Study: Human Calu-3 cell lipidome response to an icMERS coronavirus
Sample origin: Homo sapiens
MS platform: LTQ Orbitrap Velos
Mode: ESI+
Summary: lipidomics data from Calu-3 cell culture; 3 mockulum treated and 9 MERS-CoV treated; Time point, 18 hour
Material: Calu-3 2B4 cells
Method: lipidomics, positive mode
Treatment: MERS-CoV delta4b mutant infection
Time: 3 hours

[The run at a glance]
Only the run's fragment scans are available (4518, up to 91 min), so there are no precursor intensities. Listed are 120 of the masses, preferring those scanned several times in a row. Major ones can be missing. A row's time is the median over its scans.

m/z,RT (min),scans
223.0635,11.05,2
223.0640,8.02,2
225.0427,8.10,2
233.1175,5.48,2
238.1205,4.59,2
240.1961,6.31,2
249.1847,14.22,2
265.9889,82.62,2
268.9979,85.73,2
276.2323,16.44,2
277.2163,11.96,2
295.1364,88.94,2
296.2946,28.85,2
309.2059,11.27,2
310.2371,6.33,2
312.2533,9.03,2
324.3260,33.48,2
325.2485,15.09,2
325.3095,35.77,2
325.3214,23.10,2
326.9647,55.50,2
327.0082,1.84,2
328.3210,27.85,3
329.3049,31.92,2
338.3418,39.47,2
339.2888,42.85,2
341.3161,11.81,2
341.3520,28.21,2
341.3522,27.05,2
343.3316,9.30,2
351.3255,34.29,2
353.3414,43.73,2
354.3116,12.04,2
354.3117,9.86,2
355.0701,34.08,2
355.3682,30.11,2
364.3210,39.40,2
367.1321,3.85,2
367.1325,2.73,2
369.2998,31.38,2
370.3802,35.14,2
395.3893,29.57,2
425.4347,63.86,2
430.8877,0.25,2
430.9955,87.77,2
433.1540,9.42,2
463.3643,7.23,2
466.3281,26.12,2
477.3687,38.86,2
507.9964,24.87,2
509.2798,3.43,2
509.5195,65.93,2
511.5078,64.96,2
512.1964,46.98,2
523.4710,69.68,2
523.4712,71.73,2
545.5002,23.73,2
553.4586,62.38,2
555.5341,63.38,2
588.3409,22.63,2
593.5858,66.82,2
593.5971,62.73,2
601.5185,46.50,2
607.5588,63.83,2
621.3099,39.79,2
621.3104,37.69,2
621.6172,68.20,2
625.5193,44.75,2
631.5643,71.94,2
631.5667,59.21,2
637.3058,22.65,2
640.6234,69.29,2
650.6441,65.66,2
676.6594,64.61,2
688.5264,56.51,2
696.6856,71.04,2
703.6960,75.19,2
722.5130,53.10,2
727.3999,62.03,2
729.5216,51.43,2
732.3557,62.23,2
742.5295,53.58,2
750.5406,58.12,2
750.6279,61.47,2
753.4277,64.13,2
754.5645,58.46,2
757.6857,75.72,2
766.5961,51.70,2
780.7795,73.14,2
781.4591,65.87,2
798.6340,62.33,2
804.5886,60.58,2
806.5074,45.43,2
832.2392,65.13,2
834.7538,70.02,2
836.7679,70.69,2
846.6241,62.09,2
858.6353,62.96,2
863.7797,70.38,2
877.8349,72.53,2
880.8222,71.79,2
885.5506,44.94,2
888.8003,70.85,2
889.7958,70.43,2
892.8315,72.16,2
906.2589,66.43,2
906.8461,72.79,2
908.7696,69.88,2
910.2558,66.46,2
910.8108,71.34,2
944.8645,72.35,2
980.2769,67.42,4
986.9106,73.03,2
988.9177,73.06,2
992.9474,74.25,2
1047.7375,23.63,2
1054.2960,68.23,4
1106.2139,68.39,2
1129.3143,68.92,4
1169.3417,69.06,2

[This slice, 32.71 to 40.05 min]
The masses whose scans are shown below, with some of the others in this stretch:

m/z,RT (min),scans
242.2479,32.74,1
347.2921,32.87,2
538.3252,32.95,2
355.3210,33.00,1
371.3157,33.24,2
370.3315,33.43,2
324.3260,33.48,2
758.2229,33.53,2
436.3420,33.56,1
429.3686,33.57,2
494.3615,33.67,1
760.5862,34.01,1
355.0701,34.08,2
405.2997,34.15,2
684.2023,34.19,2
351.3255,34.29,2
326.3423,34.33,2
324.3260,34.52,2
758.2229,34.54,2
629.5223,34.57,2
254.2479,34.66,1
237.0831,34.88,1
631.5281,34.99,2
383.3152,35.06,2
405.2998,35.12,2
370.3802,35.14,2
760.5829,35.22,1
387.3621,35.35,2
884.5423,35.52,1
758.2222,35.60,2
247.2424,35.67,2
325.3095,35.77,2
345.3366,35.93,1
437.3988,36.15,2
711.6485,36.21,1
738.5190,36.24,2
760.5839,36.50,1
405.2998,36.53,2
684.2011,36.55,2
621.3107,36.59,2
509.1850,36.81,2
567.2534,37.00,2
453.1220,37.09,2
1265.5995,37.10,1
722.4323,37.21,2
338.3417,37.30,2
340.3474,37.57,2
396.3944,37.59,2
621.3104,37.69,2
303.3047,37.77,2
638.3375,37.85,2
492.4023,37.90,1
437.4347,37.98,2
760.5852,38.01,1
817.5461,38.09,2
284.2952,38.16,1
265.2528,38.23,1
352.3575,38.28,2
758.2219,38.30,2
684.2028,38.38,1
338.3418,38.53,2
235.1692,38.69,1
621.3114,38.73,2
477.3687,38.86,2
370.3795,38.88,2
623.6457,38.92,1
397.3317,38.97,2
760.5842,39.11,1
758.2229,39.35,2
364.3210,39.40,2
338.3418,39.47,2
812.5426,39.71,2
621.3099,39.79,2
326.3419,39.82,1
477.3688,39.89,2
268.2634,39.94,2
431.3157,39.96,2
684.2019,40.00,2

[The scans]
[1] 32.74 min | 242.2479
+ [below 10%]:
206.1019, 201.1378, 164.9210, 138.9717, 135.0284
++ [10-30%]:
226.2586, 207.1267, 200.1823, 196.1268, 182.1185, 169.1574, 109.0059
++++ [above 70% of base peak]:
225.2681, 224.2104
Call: Tentative composition C15H32NO+. This scan alone may not settle the call.

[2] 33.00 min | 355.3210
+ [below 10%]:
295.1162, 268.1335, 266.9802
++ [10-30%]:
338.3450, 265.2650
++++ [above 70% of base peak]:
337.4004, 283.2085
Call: Ion formula C22H43O3+; adduct and structure open. This scan alone may not settle the call. Some main peaks are unassigned, so the spectrum may be mixed.

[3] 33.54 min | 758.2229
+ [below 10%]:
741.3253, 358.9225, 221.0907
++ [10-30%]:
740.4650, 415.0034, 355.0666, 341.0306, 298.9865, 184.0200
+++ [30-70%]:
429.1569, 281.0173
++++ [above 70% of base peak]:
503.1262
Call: Likely siloxane background ion. This scan alone may not settle the call. Confidence 0.93.

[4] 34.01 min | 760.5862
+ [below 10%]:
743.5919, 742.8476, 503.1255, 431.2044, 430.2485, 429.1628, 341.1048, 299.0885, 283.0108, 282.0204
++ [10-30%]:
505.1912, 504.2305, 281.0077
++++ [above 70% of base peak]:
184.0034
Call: Tentative composition C42H83NO8P+.

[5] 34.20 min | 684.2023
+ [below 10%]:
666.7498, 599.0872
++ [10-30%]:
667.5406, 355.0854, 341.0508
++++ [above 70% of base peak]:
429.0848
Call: Likely siloxane background ion. This scan alone may not settle the call. Confidence 0.93.

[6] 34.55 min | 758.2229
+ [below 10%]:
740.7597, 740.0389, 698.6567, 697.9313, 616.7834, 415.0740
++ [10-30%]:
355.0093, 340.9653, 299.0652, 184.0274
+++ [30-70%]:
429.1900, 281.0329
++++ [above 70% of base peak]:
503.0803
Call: Likely siloxane background ion. This scan alone may not settle the call. Confidence 0.93.

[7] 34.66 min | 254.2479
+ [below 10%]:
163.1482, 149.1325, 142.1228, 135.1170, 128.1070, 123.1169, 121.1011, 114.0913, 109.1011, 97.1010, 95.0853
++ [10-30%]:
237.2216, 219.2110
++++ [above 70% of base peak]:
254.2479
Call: A weak lead: FA 16:1 amide, C16H31NO, [M+H]+. Confidence 0.51.
Assigned peaks: 95.0853 = C7H11+; 97.1010 = C7H13+; 109.1011 = C8H13+; 114.0913 = C6H12NO+; 121.1011 = C9H13+; 123.1169 = C9H15+; 128.1070 = C7H14NO+; 135.1170 = C10H15+; 142.1228 = C8H16NO+; 219.2110 = C16H27+ (loss of H2O + NH3); 237.2216 = C16H29O+ (loss of NH3); 254.2479 = precursor

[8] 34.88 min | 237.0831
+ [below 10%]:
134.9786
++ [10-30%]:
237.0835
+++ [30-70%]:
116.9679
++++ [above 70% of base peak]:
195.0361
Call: Likely inorganic or metal-containing ion. Confidence 0.93.

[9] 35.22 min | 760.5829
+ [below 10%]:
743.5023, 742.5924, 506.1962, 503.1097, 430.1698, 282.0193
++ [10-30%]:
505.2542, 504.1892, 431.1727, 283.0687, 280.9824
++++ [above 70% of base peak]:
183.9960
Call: Tentative composition C42H83NO8P+. This scan alone may not settle the call.

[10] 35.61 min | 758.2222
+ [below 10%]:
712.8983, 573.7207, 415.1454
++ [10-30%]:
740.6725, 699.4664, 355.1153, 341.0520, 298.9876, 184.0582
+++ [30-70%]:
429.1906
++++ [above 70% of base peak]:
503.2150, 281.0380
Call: Likely siloxane background ion. This scan alone may not settle the call. Confidence 0.93.

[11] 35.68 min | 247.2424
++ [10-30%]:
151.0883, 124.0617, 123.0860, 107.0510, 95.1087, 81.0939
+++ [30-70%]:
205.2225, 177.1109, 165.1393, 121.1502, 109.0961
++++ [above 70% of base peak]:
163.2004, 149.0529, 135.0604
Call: Ion formula C18H31+; adduct and structure open. This scan alone may not settle the call. Some main peaks are unassigned, so the spectrum may be mixed.

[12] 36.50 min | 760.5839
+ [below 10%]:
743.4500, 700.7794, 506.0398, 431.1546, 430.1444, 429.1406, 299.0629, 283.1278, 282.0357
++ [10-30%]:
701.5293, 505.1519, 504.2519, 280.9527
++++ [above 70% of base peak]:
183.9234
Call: Tentative composition C42H83NO8P+. Some main peaks are unassigned, so the spectrum may be mixed.

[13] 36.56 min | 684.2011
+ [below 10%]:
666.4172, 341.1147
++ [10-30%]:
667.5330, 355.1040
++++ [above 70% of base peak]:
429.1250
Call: Likely siloxane background ion. This scan alone may not settle the call. Confidence 0.93.

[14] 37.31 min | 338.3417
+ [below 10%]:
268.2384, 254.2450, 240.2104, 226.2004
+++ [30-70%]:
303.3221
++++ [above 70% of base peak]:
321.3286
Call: Ion formula C22H44NO+; adduct and structure open. This scan alone may not settle the call. Some main peaks are unassigned, so the spectrum may be mixed.

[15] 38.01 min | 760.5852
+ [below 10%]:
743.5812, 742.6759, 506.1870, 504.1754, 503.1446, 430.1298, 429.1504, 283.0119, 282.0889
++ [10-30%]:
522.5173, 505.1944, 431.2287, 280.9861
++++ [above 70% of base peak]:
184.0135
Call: A weak lead: PC 34:1, C42H82NO8P, [M+H]+. Confidence 0.56.
Assigned peaks: 282.0889 = C13H17NO4P+

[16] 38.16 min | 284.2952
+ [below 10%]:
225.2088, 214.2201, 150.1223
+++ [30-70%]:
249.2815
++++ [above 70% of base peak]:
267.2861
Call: Tentative composition C18H38NO+. This scan alone may not settle the call.

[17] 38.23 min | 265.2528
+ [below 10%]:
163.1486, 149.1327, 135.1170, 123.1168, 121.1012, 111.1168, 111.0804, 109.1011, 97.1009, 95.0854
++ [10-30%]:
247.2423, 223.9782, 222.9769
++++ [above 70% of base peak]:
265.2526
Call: Ion formula C18H33O+; adduct and structure open. Confidence 1.00. Likely class: Fatty Acyls.
Assigned peaks: 95.0854 = C7H11+; 97.1009 = C7H13+; 109.1011 = C8H13+; 111.0804 = C7H11O+; 111.1168 = C8H15+; 121.1012 = C9H13+; 123.1168 = C9H15+; 135.1170 = C10H15+; 149.1327 = C11H17+; 163.1486 = C12H19+; 247.2423 = C18H31+ (loss of H2O); 265.2526 = precursor

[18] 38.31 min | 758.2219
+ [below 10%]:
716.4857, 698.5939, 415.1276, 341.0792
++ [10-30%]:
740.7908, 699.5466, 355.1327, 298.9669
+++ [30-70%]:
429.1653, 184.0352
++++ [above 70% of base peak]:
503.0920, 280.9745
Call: Likely siloxane background ion. This scan alone may not settle the call. Confidence 0.93.

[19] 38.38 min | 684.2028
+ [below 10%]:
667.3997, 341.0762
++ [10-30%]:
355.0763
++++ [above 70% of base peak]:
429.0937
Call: Likely siloxane background ion. This scan alone may not settle the call. Confidence 0.93.

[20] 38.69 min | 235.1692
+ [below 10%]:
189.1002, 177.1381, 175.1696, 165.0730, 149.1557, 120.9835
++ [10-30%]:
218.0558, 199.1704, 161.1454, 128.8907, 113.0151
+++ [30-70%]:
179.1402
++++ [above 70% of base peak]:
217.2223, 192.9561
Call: Tentative composition C15H23O2+. This scan alone may not settle the call. Some main peaks are unassigned, so the spectrum may be mixed.

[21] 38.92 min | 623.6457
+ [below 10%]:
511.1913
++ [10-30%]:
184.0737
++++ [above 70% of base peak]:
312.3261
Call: Tentative composition C40H83N2O2+. Confidence 0.70.
Assigned peaks: 312.3261 = C20H42NO+

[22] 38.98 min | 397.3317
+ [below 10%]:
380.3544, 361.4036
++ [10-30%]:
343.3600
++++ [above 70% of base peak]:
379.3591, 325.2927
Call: Ion formula C24H45O4+; adduct and structure open. This scan alone may not settle the call. Some main peaks are unassigned, so the spectrum may be mixed.

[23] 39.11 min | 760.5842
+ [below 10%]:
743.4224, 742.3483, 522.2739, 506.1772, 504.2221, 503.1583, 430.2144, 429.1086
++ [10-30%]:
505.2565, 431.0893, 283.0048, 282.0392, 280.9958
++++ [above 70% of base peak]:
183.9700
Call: Tentative composition C42H83NO8P+. This scan alone may not settle the call. Some main peaks are unassigned, so the spectrum may be mixed.

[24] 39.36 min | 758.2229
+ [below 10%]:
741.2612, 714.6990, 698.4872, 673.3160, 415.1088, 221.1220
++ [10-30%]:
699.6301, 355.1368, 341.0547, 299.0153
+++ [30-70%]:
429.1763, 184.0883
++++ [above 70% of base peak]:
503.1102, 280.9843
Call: Likely siloxane background ion. This scan alone may not settle the call. Confidence 0.93.

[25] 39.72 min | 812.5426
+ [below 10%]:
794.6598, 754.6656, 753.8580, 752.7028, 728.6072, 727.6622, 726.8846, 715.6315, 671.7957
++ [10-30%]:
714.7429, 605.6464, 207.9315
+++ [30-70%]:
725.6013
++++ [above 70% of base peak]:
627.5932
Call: Tentative composition C44H79NO10P+.

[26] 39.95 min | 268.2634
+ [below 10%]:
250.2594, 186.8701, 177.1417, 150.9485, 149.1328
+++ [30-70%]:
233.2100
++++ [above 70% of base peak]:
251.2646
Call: Ion formula C17H34NO+; adduct and structure open. This scan alone may not settle the call. Some main peaks are unassigned, so the spectrum may be mixed.

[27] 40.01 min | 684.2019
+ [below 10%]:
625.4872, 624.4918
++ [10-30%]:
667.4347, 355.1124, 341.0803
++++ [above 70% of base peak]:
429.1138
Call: Likely siloxane background ion. This scan alone may not settle the call. Confidence 0.93.

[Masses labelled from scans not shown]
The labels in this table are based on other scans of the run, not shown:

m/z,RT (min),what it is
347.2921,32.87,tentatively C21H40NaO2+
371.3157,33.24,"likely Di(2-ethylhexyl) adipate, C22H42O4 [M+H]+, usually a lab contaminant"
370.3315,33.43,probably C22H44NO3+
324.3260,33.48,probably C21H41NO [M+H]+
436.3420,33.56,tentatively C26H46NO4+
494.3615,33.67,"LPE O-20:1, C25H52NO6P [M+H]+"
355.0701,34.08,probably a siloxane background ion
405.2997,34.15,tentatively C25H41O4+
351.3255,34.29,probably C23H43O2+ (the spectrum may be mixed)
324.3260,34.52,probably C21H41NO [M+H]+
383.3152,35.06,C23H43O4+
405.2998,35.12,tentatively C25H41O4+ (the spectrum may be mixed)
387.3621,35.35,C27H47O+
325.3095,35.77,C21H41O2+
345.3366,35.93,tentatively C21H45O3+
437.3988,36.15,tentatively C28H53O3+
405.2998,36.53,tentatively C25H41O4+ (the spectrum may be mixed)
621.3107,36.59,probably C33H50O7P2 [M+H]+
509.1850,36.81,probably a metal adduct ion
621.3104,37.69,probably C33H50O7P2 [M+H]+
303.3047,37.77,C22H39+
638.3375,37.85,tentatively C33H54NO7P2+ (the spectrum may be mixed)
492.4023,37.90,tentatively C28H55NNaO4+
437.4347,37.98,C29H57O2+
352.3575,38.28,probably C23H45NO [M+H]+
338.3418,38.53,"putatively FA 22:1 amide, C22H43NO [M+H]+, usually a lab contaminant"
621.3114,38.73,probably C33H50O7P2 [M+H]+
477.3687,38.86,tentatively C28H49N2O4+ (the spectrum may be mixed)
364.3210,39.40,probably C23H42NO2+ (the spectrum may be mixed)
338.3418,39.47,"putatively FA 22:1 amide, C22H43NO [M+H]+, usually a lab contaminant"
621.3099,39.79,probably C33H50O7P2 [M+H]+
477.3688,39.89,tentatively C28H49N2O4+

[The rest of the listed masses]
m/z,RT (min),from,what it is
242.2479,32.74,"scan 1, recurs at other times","tentatively C15H32NO+ (perhaps background, or a peak's tail)"
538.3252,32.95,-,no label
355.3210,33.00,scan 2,probably C22H43O3+ (the spectrum may be mixed)
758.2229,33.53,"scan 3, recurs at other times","probably a siloxane background ion (perhaps background, or a peak's tail)"
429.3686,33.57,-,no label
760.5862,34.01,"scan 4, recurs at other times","tentatively C42H83NO8P+ (perhaps background, or a peak's tail)"
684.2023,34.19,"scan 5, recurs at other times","probably a siloxane background ion (perhaps background, or a peak's tail)"
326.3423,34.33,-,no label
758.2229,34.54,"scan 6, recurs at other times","probably a siloxane background ion (perhaps background, or a peak's tail)"
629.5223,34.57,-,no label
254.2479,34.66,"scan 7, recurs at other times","tentatively FA 16:1 amide, C16H31NO [M+H]+ (perhaps background, or a peak's tail)"
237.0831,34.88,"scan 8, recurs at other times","probably an inorganic or metal-containing ion (perhaps background, or a peak's tail)"
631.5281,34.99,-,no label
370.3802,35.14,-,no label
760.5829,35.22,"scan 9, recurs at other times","tentatively C42H83NO8P+ (perhaps background, or a peak's tail)"
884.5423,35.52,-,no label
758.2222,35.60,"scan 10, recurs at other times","probably a siloxane background ion (perhaps background, or a peak's tail)"
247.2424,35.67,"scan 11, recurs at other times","probably C18H31+ (the spectrum may be mixed) (perhaps background, or a peak's tail)"
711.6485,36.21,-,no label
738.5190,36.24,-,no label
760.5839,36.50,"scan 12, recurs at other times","tentatively C42H83NO8P+ (the spectrum may be mixed) (perhaps background, or a peak's tail)"
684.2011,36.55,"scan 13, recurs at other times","probably a siloxane background ion (perhaps background, or a peak's tail)"
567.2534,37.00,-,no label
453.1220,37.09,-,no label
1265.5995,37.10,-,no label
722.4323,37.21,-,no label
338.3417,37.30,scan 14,probably C22H44NO+ (the spectrum may be mixed)
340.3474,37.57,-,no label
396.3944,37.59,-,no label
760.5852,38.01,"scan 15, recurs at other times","tentatively PC 34:1, C42H82NO8P [M+H]+ (perhaps background, or a peak's tail)"
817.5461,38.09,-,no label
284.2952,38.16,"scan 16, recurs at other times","tentatively C18H38NO+ (perhaps background, or a peak's tail)"
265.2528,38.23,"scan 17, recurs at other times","C18H33O+ (perhaps background, or a peak's tail)"
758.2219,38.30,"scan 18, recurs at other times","probably a siloxane background ion (perhaps background, or a peak's tail)"
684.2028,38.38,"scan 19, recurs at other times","probably a siloxane background ion (perhaps background, or a peak's tail)"
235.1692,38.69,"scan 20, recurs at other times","tentatively C15H23O2+ (the spectrum may be mixed) (perhaps background, or a peak's tail)"
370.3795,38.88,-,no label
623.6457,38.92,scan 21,tentatively C40H83N2O2+
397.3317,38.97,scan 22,probably C24H45O4+ (the spectrum may be mixed)
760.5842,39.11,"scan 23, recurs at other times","tentatively C42H83NO8P+ (the spectrum may be mixed) (perhaps background, or a peak's tail)"
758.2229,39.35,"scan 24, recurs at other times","probably a siloxane background ion (perhaps background, or a peak's tail)"
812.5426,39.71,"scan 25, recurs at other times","tentatively C44H79NO10P+ (perhaps background, or a peak's tail)"
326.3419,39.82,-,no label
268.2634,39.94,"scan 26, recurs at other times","probably C17H34NO+ (the spectrum may be mixed) (perhaps background, or a peak's tail)"
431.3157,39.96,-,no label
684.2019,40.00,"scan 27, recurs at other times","probably a siloxane background ion (perhaps background, or a peak's tail)"